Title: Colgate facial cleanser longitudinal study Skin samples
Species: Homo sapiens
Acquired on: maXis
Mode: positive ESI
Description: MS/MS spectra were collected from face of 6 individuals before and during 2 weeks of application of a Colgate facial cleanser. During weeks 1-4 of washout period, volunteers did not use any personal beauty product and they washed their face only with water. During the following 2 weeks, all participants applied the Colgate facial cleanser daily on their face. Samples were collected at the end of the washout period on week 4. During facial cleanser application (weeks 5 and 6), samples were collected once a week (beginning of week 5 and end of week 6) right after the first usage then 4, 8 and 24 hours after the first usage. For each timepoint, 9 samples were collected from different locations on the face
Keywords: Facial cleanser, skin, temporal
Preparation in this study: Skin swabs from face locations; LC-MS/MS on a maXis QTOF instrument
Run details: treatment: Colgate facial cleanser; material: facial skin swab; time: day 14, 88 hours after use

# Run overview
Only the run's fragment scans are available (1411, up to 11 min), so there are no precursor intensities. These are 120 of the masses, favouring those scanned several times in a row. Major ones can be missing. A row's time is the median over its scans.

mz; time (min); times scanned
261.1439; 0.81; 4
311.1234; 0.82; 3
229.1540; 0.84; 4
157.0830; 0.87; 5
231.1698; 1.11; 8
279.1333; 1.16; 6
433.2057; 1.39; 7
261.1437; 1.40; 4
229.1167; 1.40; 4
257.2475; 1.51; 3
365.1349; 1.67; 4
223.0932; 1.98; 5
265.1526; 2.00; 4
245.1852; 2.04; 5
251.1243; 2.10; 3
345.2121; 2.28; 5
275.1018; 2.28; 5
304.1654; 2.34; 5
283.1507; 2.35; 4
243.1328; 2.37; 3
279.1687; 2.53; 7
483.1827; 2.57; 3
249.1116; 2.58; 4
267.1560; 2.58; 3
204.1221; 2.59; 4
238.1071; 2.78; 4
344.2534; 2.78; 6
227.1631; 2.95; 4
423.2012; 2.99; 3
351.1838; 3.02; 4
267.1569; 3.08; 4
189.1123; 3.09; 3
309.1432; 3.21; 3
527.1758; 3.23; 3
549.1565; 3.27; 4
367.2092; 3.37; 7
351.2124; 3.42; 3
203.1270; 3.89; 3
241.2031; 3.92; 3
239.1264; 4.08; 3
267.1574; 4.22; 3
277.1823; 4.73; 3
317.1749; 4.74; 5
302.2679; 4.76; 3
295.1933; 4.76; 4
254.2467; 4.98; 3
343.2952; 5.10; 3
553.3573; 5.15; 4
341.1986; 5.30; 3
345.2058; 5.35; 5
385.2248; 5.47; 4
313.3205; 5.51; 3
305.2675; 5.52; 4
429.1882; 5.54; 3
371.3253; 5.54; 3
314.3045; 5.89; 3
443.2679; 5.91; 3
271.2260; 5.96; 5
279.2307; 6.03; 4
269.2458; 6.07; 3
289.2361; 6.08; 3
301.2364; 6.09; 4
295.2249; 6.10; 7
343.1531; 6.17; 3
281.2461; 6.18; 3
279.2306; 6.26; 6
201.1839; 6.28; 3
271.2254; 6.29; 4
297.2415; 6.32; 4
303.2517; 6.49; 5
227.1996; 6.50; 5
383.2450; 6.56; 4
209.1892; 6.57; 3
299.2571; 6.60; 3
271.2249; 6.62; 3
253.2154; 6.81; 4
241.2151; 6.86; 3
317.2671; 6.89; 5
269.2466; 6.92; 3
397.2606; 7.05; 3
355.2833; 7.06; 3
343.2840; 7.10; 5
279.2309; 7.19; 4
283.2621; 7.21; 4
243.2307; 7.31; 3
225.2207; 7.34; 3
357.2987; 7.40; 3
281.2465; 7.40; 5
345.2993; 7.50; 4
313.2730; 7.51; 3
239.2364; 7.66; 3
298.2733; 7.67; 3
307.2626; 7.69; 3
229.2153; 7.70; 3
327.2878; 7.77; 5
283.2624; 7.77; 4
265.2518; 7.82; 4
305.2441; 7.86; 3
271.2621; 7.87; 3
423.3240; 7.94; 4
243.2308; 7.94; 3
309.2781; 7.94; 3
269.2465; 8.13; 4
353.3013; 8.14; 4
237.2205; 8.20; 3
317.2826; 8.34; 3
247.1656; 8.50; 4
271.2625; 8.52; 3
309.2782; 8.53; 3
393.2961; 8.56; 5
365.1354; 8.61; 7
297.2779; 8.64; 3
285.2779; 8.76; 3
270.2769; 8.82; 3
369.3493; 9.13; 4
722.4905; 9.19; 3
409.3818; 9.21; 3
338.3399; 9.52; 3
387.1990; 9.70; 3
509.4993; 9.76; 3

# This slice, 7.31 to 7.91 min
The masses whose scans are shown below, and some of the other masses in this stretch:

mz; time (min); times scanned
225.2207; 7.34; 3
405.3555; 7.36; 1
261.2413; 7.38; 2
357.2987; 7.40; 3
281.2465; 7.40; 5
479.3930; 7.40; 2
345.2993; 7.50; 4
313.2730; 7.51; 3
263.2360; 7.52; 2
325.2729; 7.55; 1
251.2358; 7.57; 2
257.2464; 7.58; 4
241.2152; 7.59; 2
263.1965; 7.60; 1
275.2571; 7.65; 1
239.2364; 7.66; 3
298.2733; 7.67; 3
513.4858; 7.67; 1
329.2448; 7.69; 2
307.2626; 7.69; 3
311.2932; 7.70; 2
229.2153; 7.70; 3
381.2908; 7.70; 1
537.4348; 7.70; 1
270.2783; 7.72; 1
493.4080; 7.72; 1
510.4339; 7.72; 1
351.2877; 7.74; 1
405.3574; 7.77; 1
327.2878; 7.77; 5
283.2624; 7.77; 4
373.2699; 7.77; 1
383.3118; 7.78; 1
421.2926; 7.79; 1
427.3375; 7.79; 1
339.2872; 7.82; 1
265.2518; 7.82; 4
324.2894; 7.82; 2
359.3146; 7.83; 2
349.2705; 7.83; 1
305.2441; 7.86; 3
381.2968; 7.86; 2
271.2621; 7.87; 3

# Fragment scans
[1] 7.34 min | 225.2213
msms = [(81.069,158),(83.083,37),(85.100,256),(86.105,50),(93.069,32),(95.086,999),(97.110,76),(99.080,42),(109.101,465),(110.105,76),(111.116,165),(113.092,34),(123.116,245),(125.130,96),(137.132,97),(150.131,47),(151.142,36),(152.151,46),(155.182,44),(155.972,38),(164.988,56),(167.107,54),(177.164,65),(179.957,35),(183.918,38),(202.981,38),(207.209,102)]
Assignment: Fragment formulas: 109.101 C8H13+, 95.086 C7H11+, 85.100 C6H13+. Ion formula C15H29O+; adduct and structure open. (p = 1.00)

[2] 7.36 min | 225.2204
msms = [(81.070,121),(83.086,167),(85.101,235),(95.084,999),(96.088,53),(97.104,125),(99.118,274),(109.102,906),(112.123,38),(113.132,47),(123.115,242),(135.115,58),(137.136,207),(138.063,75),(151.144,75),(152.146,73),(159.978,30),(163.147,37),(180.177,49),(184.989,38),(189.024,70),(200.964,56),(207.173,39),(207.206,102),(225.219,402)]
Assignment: Ion formula C15H29O+; adduct and structure open. (p = 1.00).
Ranked candidates for C15H30O2 [M+H-H2O]+:
  Pentadecanoic acid, CCCCCCCCCCCCCCC(=O)O: 0.20
  2-hydroxypentadecan-4-one, CCCCCCCCCCCC(=O)CC(C)O: 0.08
  1-hydroxypentadecan-4-one, CCCCCCCCCCCC(=O)CCCO: 0.05
  other: 0.67

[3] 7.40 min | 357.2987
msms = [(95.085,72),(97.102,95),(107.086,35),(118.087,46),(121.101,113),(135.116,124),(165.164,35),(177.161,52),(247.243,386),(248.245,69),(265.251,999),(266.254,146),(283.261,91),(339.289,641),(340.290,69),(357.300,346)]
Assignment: Likely formula C21H40O4 ([M+H]+, ion C21H41O4+). (p = 0.98) Likely class: Glycerolipids.

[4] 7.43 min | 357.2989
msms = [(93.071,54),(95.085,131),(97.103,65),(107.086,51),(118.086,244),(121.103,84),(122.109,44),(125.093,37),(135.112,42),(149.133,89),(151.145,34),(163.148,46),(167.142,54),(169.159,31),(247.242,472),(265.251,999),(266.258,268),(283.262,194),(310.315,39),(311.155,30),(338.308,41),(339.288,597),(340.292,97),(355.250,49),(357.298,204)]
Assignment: Peaks explained: 339.288 C21H39O3+, 283.262 C18H35O2+, 265.251 C18H33O+, 247.242 C18H31+. Likely formula C21H40O4 ([M+H]+, ion C21H41O4+). (p = 0.96) Likely class: Glycerolipids.

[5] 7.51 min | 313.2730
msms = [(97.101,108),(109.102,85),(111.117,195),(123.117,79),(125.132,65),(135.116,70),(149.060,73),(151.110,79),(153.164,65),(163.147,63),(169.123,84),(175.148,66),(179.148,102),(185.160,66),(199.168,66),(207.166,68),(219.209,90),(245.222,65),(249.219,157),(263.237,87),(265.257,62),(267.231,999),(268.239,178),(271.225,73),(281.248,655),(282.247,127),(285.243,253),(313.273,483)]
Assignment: Assigned product ions: 281.248 C18H33O2+, 267.231 C17H31O2+. Ion formula C19H37O3+; adduct and structure open. (p = 0.96)

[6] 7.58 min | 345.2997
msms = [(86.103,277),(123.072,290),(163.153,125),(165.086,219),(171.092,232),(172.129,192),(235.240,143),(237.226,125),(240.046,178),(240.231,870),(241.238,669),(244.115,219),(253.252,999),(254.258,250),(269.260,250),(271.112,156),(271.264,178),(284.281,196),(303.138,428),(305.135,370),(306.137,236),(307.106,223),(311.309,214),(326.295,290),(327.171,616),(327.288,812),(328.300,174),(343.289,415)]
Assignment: Fragments: 327.288 C20H39O3+, 253.252 C17H33O+, 235.240 C17H31+. A weak lead: MG 17:0, C20H40O4, [M+H]+. Some main peaks are unassigned, so the spectrum may be mixed.

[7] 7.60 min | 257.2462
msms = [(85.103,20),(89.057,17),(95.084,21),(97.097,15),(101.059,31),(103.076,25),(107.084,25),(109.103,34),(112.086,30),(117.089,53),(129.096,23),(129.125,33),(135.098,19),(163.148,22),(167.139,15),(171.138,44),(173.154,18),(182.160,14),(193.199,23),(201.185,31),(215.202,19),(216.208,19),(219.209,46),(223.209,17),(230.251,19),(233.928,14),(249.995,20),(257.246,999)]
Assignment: Tentative composition C16H33O2+.

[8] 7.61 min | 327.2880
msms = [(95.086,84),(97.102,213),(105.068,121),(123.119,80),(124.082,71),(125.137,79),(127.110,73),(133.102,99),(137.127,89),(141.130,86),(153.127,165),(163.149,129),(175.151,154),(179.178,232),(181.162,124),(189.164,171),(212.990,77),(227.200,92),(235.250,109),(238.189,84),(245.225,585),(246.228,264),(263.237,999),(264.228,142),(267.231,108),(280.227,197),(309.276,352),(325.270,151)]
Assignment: Ion formula C20H39O3+; adduct and structure open. (p = 0.99) Likely class: Fatty Acyls.

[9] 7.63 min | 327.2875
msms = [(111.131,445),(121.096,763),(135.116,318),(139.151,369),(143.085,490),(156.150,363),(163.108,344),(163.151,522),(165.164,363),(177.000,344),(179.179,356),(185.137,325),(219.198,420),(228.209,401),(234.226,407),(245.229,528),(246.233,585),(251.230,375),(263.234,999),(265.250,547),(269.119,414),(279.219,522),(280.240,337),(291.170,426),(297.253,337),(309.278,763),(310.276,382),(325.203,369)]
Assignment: Peaks explained: 309.278 C20H37O2+, 263.234 C18H31O+. Tentative composition C20H39O3+. Some main peaks are unassigned, so the spectrum may be mixed.

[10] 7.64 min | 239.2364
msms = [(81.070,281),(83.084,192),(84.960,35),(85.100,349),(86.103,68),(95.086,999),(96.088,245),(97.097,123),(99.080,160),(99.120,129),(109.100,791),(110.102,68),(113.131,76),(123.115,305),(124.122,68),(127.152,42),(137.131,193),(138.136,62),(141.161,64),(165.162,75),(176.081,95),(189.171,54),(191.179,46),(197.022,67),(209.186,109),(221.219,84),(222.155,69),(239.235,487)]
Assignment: Peaks explained: 123.115 C9H15+, 109.100 C8H13+, 95.086 C7H11+, 85.100 C6H13+. Ion formula C16H31O+; adduct and structure open. (p = 1.00) Likely class: Fatty Acyls.

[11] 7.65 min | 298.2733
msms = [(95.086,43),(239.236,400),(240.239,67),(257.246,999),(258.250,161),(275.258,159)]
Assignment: Ion formula C18H36NO2+; adduct and structure open. (p = 0.95)

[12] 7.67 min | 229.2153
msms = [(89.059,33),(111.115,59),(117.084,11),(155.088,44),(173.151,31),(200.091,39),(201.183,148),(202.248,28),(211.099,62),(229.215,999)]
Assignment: Likely formula C14H28O2 ([M+H]+, ion C14H29O2+).

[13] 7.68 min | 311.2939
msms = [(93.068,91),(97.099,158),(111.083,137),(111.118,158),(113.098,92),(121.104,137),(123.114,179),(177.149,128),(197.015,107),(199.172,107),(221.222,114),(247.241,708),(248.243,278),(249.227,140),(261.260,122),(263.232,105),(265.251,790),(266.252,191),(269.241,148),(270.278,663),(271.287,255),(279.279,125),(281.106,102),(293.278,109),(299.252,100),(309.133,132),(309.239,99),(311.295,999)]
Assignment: Peaks explained: 265.251 C18H33O+, 247.241 C18H31+. Likely formula C20H38O2 ([M+H]+, ion C20H39O2+). Some main peaks are unassigned, so the spectrum may be mixed.

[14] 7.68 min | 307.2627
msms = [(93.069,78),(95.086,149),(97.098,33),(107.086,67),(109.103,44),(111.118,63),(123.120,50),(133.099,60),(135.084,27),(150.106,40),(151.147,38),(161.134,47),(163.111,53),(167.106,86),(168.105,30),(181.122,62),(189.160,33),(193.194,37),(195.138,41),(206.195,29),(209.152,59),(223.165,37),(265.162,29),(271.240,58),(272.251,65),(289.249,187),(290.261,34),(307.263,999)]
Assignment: Fragments: 289.249 C20H33O+, 167.106 C10H15O2+, 95.086 C7H11+, 93.069 C7H9+. A weak lead: FA 20:3, C20H34O2, [M+H]+. (p = 0.55)

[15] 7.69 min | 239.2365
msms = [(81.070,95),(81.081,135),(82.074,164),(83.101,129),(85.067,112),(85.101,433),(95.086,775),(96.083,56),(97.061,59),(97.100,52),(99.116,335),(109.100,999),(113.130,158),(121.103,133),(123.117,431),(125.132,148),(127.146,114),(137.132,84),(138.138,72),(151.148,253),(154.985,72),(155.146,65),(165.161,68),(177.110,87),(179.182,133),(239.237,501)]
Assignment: Likely formula C16H30O ([M+H]+, ion C16H31O+). A better scan would help confirm this. (p = 0.75)

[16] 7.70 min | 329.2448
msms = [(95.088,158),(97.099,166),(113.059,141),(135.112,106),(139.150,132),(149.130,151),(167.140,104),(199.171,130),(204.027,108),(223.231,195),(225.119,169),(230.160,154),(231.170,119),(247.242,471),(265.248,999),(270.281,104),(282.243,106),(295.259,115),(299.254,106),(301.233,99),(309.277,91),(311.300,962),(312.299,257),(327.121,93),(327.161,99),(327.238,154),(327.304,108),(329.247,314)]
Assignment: Comes out with scan 14, and together they fit one molecule, C20H34O2, as [M+H]+ there and [M+Na]+ here. So this ion is probably C20H34NaO2+.

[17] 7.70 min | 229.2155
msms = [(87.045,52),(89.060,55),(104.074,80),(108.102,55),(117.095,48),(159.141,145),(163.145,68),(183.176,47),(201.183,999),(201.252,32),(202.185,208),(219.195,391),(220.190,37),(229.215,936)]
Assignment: [M+H]+ of C14H28O2; a weak lead is Ethyl dodecanoate, CCCCCCCCCCCC(=O)OCC or something close to it. (p = 0.63) Likely class: Fatty Acyls. A better scan would help confirm this.

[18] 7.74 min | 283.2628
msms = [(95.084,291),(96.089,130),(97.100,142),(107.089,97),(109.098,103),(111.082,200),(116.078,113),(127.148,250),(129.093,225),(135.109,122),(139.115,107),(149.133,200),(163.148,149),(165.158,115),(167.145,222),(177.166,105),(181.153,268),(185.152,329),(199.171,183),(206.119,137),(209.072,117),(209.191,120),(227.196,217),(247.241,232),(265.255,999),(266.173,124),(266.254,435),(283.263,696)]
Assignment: Fragments: 247.241 C18H31+, 185.152 C11H21O2+, 149.133 C11H17+, 127.148 C9H19+, 97.100 C7H13+, 95.084 C7H11+. Ion formula C18H35O2+; adduct and structure open.

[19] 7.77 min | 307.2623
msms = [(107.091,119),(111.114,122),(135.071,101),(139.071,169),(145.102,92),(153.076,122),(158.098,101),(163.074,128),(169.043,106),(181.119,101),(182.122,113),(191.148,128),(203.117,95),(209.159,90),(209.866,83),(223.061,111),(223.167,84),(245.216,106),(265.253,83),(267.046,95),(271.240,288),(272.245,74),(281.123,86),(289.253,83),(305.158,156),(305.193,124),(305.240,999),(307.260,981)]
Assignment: Assigned ions: 271.240 C20H31+, 265.253 C18H33O+, 223.167 C14H23O2+. Likely formula C20H34O2 ([M+H]+, ion C20H35O2+). Some main peaks are unassigned, so the spectrum may be mixed.

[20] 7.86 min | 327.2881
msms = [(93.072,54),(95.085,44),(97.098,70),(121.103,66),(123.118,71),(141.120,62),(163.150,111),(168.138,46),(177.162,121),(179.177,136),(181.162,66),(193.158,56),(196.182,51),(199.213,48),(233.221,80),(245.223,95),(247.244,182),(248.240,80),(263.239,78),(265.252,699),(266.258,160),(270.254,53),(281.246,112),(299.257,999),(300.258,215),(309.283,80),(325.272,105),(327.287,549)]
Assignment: Peaks explained: 299.257 C18H35O3+, 265.252 C18H33O+, 179.177 C13H23+. Tentative composition C20H39O3+. (p = 0.83)

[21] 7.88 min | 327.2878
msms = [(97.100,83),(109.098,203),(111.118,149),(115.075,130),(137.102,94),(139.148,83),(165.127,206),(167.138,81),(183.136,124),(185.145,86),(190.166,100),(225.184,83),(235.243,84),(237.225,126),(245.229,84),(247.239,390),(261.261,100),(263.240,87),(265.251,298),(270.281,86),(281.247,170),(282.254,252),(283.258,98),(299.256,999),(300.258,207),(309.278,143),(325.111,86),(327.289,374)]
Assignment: Assigned product ions: 299.256 C18H35O3+, 265.251 C18H33O+, 165.127 C11H17O+. Tentative composition C20H39O3+. (p = 0.87)

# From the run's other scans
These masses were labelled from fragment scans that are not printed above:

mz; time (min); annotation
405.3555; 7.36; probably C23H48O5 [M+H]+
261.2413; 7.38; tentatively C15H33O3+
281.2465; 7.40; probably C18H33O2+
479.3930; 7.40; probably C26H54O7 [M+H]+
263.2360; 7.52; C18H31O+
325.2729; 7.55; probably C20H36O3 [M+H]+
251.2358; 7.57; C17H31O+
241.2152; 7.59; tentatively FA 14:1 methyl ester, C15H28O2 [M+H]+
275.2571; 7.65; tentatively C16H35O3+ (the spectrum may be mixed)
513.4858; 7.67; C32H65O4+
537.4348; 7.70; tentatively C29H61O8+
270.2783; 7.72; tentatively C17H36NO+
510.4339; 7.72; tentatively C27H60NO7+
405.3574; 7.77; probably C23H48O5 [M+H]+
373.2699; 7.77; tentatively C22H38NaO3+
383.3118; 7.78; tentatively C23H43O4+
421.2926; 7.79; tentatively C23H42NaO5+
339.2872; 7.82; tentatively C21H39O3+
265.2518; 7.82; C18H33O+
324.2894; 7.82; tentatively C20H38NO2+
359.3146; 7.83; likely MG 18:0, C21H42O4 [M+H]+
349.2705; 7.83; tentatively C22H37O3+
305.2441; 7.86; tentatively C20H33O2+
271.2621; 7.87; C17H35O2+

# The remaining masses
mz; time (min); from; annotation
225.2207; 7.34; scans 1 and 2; C15H29O+
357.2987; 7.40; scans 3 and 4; probably C21H40O4 [M+H]+
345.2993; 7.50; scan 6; tentatively MG 17:0, C20H40O4 [M+H]+ (the spectrum may be mixed)
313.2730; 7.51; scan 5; C19H37O3+
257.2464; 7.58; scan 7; tentatively C16H33O2+
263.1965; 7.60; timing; probably [M+Na]+ of the molecule that gives 241.2152 (tentatively FA 14:1 methyl ester)
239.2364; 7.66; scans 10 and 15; probably C16H30O [M+H]+
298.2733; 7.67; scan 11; C18H36NO2+
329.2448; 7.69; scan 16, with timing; probably [M+Na]+ of the molecule that gives 307.2626 (tentatively FA 20:3)
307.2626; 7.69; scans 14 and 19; tentatively FA 20:3, C20H34O2 [M+H]+
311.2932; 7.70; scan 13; probably C20H38O2 [M+H]+ (the spectrum may be mixed)
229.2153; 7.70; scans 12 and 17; tentatively Ethyl dodecanoate or an isomer, C14H28O2 [M+H]+
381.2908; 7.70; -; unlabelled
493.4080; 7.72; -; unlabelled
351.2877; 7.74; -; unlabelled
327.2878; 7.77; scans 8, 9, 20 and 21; C20H39O3+
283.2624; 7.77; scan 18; probably C18H35O2+
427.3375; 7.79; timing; probably [M+Na]+ of the molecule that gives 405.3574 (C23H48O5)
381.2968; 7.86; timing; probably [M+Na]+ of the molecule that gives 359.3146 (likely MG 18:0)

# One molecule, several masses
- At 7.59 min, 2 masses probably come from one molecule, tentatively FA 14:1 methyl ester (C15H28O2): 241.2152 [M+H]+ and 263.1965 [M+Na]+.
- At 7.69 min, 2 masses probably come from one molecule, tentatively FA 20:3 (C20H34O2): 307.2626 [M+H]+ and 329.2448 [M+Na]+.
- At 7.77 min, 2 masses probably come from one molecule, C23H48O5: 405.3574 [M+H]+ and 427.3375 [M+Na]+.
- At 7.83 min, 2 masses probably come from one molecule, likely MG 18:0 (C21H42O4): 359.3146 [M+H]+ and 381.2968 [M+Na]+.